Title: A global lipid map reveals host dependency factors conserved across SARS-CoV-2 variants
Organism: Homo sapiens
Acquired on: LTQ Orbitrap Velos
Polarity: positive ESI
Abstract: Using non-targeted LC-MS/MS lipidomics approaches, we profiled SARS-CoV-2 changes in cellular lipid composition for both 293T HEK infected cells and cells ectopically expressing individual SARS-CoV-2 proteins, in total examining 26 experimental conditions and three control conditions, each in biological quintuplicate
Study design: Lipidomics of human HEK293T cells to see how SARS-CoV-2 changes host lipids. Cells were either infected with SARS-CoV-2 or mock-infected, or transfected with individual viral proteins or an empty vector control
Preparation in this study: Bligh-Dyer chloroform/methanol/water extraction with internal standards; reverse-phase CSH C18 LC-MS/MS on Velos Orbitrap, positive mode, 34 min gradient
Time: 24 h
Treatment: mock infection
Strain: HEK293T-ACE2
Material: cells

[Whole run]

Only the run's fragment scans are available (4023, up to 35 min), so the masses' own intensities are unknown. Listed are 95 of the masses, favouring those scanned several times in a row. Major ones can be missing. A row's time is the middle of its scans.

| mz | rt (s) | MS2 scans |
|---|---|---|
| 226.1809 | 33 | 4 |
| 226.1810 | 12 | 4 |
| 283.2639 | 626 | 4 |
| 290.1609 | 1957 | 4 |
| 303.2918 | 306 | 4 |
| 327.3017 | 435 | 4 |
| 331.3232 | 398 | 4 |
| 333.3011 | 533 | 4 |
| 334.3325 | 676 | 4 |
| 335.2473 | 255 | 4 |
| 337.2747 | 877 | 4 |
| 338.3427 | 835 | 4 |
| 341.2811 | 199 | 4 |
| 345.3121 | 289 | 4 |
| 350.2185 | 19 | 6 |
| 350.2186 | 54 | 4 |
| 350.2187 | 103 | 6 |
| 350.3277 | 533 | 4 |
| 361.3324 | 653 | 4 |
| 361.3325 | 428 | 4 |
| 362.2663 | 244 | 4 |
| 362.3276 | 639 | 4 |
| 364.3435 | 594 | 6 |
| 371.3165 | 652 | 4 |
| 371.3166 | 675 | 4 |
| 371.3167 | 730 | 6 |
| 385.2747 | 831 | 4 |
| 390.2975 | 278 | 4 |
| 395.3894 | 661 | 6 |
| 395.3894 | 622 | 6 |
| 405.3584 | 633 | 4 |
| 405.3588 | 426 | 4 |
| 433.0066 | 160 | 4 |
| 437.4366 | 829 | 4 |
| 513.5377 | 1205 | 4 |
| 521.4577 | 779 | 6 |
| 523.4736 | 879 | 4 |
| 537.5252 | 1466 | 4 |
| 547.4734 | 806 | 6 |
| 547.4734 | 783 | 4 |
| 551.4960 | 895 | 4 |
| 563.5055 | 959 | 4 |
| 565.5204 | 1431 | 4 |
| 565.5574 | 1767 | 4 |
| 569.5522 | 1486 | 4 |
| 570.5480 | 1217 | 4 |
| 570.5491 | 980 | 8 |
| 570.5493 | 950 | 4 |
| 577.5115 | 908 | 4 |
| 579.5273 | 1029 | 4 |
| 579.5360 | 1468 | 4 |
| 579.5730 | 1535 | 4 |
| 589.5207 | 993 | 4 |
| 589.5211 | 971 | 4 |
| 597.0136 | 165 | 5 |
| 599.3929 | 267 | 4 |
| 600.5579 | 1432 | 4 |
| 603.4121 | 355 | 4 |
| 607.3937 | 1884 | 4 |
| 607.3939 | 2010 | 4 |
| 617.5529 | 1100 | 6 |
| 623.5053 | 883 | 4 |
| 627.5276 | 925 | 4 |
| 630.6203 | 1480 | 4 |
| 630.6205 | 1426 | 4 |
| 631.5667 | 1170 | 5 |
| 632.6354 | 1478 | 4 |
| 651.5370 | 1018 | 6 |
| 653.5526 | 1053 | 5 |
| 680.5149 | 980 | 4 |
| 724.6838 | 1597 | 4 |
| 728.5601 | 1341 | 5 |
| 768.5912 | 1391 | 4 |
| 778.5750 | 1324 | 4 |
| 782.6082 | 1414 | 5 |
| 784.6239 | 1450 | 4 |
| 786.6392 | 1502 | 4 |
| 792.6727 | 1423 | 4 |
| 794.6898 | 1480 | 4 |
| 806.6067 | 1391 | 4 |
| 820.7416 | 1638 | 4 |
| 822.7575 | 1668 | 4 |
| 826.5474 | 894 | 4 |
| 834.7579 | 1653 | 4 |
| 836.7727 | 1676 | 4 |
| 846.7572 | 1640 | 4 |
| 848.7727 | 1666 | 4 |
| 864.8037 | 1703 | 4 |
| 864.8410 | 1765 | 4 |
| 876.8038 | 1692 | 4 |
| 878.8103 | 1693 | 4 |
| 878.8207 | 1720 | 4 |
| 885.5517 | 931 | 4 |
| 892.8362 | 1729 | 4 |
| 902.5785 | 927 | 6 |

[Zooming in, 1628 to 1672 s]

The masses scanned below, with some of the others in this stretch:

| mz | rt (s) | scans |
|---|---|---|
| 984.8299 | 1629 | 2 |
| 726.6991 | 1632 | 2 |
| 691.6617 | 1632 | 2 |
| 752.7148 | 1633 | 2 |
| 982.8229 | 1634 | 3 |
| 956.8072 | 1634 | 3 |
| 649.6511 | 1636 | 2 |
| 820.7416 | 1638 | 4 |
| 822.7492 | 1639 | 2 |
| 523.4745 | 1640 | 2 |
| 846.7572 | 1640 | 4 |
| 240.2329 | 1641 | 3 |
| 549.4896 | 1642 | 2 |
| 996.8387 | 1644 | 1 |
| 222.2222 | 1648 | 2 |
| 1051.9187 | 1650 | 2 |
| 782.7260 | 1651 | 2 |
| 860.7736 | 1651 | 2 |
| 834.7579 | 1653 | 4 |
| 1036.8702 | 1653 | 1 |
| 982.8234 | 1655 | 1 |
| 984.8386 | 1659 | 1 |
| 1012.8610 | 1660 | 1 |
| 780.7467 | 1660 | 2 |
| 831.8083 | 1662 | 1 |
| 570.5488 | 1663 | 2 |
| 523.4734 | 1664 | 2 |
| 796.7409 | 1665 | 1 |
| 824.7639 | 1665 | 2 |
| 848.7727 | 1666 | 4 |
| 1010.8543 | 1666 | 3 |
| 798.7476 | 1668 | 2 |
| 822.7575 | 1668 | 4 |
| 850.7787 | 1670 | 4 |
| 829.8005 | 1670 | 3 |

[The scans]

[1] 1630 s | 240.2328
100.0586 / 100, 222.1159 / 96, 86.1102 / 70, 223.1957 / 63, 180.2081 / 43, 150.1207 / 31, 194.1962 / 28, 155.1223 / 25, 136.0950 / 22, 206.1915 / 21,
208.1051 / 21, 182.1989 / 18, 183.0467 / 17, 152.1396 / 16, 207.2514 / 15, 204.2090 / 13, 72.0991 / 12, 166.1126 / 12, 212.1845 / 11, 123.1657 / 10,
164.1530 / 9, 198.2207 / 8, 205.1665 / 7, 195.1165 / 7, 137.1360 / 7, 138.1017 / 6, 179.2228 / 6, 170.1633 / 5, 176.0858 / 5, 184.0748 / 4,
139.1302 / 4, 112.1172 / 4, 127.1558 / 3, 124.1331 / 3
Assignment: Ion formula probably C15H30NO+. Much of the strong signal is not assigned to this ion.

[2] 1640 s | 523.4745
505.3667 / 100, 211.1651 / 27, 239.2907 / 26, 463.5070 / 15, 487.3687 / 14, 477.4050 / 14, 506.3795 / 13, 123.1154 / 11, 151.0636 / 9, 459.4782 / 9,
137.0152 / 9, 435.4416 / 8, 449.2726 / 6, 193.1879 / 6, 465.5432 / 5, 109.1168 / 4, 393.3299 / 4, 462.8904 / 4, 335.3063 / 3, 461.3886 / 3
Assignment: Ion formula C33H63O4+; adduct and structure open. This scan alone may not settle the call. Much of the strong signal is not assigned to this ion.

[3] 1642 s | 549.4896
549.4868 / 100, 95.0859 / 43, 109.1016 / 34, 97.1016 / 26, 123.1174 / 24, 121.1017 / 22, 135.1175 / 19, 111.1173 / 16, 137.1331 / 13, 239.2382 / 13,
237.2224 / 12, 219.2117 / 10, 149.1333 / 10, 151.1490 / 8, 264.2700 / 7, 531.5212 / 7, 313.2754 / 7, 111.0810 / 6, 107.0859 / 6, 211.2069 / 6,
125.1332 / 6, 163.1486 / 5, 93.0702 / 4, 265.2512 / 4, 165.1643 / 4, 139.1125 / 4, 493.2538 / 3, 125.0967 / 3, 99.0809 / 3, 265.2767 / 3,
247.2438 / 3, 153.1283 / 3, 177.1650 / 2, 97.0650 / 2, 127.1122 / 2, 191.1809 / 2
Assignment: C35H65O4+; most likely C35H66O5 as [M+H-H2O]+. No structure assigned. Confidence 0.91. Likely class: Glycerolipids.
Peaks:
93.0702 C7H9+
95.0859 C7H11+
97.0650 C6H9O+
97.1016 C7H13+
99.0809 C6H11O+
107.0859 C8H11+
109.1016 C8H13+
111.0810 C7H11O+
111.1173 C8H15+
121.1017 C9H13+
123.1174 C9H15+
125.0967 C8H13O+
125.1332 C9H17+
127.1122 C8H15O+
135.1175 C10H15+
137.1331 C10H17+
139.1125 C9H15O+
149.1333 C11H17+
151.1490 C11H19+
153.1283 C10H17O+
163.1486 C12H19+
165.1643 C12H21+
177.1650 C13H21+
191.1809 C14H23+
211.2069 C14H27O+
219.2117 C16H27+
237.2224 C16H29O+
239.2382 C16H31O+
247.2438 C18H31+
313.2754 C19H37O3+
549.4868 precursor

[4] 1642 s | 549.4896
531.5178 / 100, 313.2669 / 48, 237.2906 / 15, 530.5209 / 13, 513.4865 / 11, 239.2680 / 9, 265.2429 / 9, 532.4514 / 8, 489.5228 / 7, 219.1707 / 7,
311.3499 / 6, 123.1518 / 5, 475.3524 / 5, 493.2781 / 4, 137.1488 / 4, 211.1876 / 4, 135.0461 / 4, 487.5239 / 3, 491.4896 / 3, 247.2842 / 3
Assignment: Ion formula C35H65O4+; adduct and structure open. This scan alone may not settle the call. Much of the strong signal is not assigned to this ion.

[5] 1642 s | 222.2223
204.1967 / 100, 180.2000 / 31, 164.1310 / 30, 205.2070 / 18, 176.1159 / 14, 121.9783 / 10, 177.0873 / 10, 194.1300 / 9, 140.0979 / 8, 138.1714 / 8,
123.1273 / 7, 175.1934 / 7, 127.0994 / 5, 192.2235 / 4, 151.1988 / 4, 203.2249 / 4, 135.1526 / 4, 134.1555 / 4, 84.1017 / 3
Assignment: Ion formula probably C15H28N+. This scan alone may not settle the call. Much of the strong signal is not assigned to this ion.

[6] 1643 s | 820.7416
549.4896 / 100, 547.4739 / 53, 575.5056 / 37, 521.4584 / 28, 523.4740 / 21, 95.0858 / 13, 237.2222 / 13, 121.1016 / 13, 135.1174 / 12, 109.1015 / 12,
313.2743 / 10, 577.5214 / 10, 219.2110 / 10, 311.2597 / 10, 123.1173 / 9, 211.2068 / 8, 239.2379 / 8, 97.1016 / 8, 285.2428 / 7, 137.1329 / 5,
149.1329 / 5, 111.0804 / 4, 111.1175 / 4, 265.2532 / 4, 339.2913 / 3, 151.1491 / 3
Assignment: [M+NH4]+ of TG 48:2, C51H94O6 (rule-based lipid annotation).
Peaks:
95.0858 C7H11+
97.1016 C7H13+
109.1015 C8H13+
111.0804 C7H11O+
121.1016 C9H13+
123.1173 C9H15+
135.1174 C10H15+
137.1329 C10H17+
149.1329 C11H17+
211.2068 C14H27O+
219.2110 C16H27+
237.2222 C16H29O+
239.2379 C16H31O+
285.2428 C17H33O3+
311.2597 C19H35O3+
313.2743 C19H37O3+
521.4584 C33H61O4+
523.4740 C33H63O4+
547.4739 C35H63O4+
549.4896 C35H65O4+
575.5056 C37H67O4+
577.5214 C37H69O4+

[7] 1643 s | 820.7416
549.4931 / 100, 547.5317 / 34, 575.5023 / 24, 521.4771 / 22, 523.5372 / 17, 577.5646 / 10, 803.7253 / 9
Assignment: Ion formula C51H98NO6+; adduct and structure open. Confidence 1.00. Likely class: Glycerolipids.
Peaks:
549.4931 C35H65O4+
575.5023 C37H67O4+

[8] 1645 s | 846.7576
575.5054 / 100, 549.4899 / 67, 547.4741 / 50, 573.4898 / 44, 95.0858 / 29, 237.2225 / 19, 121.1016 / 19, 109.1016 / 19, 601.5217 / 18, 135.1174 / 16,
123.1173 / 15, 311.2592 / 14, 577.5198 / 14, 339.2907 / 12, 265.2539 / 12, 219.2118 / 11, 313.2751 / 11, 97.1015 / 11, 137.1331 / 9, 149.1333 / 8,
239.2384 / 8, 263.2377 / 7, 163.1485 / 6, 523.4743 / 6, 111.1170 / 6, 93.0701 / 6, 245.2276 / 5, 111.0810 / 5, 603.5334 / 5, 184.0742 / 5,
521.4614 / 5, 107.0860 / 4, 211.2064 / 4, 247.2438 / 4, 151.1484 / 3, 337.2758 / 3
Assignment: Level 3: TG 50:3 | C53H96O6 | [M+NH4]+.
Peaks:
93.0701 C7H9+
95.0858 C7H11+
97.1015 C7H13+
107.0860 C8H11+
109.1016 C8H13+
111.0810 C7H11O+
111.1170 C8H15+
121.1016 C9H13+
123.1173 C9H15+
135.1174 C10H15+
137.1331 C10H17+
149.1333 C11H17+
163.1485 C12H19+
219.2118 C16H27+
237.2225 C16H29O+
239.2384 C16H31O+
245.2276 C18H29+
263.2377 C18H31O+
265.2539 C18H33O+
311.2592 C19H35O3+
313.2751 C19H37O3+
339.2907 C21H39O3+
521.4614 C33H61O4+
523.4743 C33H63O4+
547.4741 C35H63O4+
549.4899 C35H65O4+
573.4898 C37H65O4+
575.5054 C37H67O4+
577.5198 C37H69O4+
601.5217 C39H69O4+
603.5334 C39H71O4+

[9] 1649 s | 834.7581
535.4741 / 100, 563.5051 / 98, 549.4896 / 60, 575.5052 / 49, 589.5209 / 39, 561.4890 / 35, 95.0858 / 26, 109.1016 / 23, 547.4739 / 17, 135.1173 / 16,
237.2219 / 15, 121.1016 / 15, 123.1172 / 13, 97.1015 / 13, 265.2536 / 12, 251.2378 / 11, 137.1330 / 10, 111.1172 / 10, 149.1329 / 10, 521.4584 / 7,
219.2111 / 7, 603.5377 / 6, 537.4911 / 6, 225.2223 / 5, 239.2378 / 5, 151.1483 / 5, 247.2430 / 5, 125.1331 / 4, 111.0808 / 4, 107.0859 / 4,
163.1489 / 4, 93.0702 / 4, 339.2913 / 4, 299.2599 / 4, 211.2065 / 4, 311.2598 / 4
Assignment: triacylglycerol; TG 49:2; C52H96O6; [M+NH4]+.
Peaks:
95.0858 C7H11+
97.1015 C7H13+
109.1016 C8H13+
111.0808 C7H11O+
111.1172 C8H15+
121.1016 C9H13+
123.1172 C9H15+
125.1331 C9H17+
135.1173 C10H15+
137.1330 C10H17+
149.1329 C11H17+
151.1483 C11H19+
219.2111 C16H27+
225.2223 C15H29O+
237.2219 C16H29O+
239.2378 C16H31O+
247.2430 C18H31+
251.2378 C17H31O+
265.2536 C18H33O+
521.4584 C33H61O4+
535.4741 C34H63O4+
537.4911 C34H65O4+
547.4739 C35H63O4+
549.4896 C35H65O4+
561.4890 C36H65O4+
563.5051 C36H67O4+
575.5052 C37H67O4+
589.5209 C38H69O4+
603.5377 C39H71O4+

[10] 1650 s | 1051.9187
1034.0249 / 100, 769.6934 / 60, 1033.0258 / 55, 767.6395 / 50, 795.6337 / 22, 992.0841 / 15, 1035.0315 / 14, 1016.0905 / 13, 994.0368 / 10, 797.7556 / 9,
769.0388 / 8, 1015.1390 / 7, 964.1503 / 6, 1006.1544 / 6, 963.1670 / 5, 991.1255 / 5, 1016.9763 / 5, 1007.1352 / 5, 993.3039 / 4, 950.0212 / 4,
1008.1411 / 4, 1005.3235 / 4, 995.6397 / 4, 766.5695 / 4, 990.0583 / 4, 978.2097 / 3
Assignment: Ion formula probably C63H124N2O7P+. This scan alone may not settle the call.

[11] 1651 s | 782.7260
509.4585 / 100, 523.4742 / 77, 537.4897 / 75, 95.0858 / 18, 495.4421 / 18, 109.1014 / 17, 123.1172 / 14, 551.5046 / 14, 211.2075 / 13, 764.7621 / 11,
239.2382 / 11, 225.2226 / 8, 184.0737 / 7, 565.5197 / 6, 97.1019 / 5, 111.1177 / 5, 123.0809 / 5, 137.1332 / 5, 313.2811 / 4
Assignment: triacylglycerol; TG 45:0; C48H92O6; [M+NH4]+. Only the total of carbons and double bonds is known.
Peaks:
95.0858 C7H11+
97.1019 C7H13+
109.1014 C8H13+
111.1177 C8H15+
123.0809 C8H11O+
123.1172 C9H15+
137.1332 C10H17+
211.2075 C14H27O+
225.2226 C15H29O+
239.2382 C16H31O+
495.4421 C31H59O4+
509.4585 C32H61O4+
523.4742 C33H63O4+
537.4897 C34H65O4+
551.5046 C35H67O4+
565.5197 C36H69O4+

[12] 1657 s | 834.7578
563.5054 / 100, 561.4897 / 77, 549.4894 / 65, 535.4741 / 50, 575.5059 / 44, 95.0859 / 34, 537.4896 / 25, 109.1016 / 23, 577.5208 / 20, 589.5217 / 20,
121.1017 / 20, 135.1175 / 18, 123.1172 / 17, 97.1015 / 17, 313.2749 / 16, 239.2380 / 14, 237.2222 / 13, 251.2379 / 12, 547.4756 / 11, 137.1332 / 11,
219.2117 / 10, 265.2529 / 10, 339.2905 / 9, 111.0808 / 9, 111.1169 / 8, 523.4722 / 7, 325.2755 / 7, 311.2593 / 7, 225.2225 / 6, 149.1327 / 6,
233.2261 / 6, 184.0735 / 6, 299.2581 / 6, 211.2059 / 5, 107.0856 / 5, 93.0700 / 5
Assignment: Lipid: TG 49:2 (C52H96O6, [M+NH4]+).
Peaks:
93.0700 C7H9+
95.0859 C7H11+
97.1015 C7H13+
107.0856 C8H11+
109.1016 C8H13+
111.0808 C7H11O+
111.1169 C8H15+
121.1017 C9H13+
123.1172 C9H15+
135.1175 C10H15+
137.1332 C10H17+
149.1327 C11H17+
211.2059 C14H27O+
219.2117 C16H27+
225.2225 C15H29O+
233.2261 C17H29+
237.2222 C16H29O+
239.2380 C16H31O+
251.2379 C17H31O+
265.2529 C18H33O+
299.2581 C18H35O3+
311.2593 C19H35O3+
313.2749 C19H37O3+
325.2755 C20H37O3+
339.2905 C21H39O3+
523.4722 C33H63O4+
535.4741 C34H63O4+
537.4896 C34H65O4+
547.4756 C35H63O4+
549.4894 C35H65O4+
561.4897 C36H65O4+
563.5054 C36H67O4+
575.5059 C37H67O4+
577.5208 C37H69O4+
589.5217 C38H69O4+

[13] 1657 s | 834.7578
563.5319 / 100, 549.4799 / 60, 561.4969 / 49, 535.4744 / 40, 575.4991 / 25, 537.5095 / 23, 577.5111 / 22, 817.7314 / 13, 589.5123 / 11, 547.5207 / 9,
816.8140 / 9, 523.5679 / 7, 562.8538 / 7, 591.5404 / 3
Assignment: Ion formula C52H100NO6+; adduct and structure open. Confidence 1.00. Likely class: Glycerolipids.
Peaks:
535.4744 C34H63O4+
549.4799 C34H63NO4+•
577.5111 C36H67NO4+•
589.5123 C37H67NO4+•
817.7314 C52H97O6+ (loss of NH3)

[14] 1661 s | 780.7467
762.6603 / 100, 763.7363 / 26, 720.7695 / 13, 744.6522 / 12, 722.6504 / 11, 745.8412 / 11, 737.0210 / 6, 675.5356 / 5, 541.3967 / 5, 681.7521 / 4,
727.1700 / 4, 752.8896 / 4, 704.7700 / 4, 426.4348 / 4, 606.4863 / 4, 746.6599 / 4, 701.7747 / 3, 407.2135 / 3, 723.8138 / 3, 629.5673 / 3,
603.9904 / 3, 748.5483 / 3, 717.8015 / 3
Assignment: Ion formula probably C49H98NO5+.

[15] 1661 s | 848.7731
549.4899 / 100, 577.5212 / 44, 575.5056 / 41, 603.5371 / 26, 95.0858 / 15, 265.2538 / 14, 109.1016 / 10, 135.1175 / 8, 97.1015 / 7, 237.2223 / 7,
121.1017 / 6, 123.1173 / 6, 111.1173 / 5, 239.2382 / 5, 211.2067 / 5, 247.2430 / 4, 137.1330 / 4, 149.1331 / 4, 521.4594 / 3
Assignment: triacylglycerol; TG 50:2; C53H98O6; [M+NH4]+.
Peaks:
95.0858 C7H11+
97.1015 C7H13+
109.1016 C8H13+
111.1173 C8H15+
121.1017 C9H13+
123.1173 C9H15+
135.1175 C10H15+
211.2067 C14H27O+
237.2223 C16H29O+
239.2382 C16H31O+
247.2430 C18H31+
265.2538 C18H33O+
549.4899 C35H65O4+
575.5056 C37H67O4+
577.5212 C37H69O4+
603.5371 C39H71O4+

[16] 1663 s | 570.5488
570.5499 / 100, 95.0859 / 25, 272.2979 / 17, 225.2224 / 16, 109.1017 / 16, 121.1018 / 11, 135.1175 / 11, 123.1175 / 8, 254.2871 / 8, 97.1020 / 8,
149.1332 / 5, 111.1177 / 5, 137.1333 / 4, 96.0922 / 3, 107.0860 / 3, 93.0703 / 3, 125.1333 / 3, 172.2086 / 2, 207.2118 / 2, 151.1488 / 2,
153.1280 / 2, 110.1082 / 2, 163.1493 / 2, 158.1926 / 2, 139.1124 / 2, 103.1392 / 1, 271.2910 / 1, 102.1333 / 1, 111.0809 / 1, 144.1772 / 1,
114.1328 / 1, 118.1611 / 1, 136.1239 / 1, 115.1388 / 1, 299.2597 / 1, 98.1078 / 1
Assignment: Low-mass fragments fit 163.1493 C12H19+, 151.1488 C11H19+, 149.1332 C11H17+, 137.1333 C10H17+, 135.1175 C10H15+, 125.1333 C9H17+, 123.1175 C9H15+, 121.1018 C9H13+, 111.1177 C8H15+, 109.1017 C8H13+, 107.0860 C8H11+, 97.1020 C7H13+, 95.0859 C7H11+, 93.0703 C7H9+.

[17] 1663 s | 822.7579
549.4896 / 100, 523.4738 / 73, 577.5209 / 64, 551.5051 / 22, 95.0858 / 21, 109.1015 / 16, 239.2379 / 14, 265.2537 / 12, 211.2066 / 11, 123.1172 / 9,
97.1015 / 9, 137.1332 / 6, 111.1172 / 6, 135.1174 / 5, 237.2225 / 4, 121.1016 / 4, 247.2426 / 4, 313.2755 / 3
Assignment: Lipid: TG 48:1 (C51H96O6, [M+NH4]+).
Peaks:
95.0858 C7H11+
97.1015 C7H13+
109.1015 C8H13+
111.1172 C8H15+
123.1172 C9H15+
135.1174 C10H15+
137.1332 C10H17+
211.2066 C14H27O+
237.2225 C16H29O+
239.2379 C16H31O+
265.2537 C18H33O+
523.4738 C33H63O4+
549.4896 C35H65O4+
551.5051 C35H67O4+
577.5209 C37H69O4+

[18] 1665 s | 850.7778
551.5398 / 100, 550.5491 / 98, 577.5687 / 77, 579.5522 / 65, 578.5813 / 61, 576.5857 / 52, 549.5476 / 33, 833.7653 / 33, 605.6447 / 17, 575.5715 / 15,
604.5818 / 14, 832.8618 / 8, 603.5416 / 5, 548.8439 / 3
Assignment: Ion formula probably C53H102NO6+. The selected precursor is its M+2 isotope peak.

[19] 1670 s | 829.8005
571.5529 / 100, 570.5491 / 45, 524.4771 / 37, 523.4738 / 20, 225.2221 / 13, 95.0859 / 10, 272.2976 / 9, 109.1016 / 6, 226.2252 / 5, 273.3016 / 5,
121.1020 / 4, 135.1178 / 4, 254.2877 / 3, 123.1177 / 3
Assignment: Low-mass fragments fit 109.1016 C8H13+, 95.0859 C7H11+.

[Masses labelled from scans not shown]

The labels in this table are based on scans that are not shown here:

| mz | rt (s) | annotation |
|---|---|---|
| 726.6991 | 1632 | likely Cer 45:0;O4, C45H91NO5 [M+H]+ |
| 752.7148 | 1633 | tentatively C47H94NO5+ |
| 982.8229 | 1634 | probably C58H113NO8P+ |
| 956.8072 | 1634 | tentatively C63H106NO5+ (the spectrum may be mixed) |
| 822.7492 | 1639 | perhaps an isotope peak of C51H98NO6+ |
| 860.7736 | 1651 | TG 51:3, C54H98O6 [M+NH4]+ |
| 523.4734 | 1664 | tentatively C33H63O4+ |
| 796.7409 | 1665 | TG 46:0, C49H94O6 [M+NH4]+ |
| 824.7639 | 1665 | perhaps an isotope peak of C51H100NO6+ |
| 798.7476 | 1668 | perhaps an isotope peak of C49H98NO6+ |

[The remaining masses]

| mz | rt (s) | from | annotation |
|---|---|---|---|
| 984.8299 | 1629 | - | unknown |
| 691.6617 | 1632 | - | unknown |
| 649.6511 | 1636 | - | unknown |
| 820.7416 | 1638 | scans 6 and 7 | TG 48:2, C51H94O6 [M+NH4]+ |
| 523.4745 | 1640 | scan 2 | probably C33H63O4+ (the spectrum may be mixed) |
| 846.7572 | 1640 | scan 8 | TG 50:3, C53H96O6 [M+NH4]+ |
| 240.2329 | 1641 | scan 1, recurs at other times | tentatively C15H30NO+ (the spectrum may be mixed) (perhaps background, or a peak's tail) |
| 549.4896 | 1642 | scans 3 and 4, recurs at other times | probably C35H66O5 [M+H-H2O]+ (perhaps background, or a peak's tail) |
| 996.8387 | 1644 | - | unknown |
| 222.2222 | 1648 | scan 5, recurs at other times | tentatively C15H28N+ (the spectrum may be mixed) (perhaps background, or a peak's tail) |
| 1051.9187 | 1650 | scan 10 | tentatively C63H124N2O7P+ |
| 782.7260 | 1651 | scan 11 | TG 45:0, C48H92O6 [M+NH4]+ |
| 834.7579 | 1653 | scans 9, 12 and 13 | TG 49:2, C52H96O6 [M+NH4]+ |
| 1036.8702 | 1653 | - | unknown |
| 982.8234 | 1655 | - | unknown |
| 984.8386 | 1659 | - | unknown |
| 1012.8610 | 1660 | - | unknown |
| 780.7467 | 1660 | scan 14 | tentatively C49H98NO5+ |
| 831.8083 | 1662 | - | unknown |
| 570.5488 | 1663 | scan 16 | unknown |
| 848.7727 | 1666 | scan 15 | TG 50:2, C53H98O6 [M+NH4]+ |
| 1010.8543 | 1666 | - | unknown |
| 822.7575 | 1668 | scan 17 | TG 48:1, C51H96O6 [M+NH4]+ |
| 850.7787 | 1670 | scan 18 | perhaps an isotope peak of C53H102NO6+ |
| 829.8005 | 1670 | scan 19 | unknown |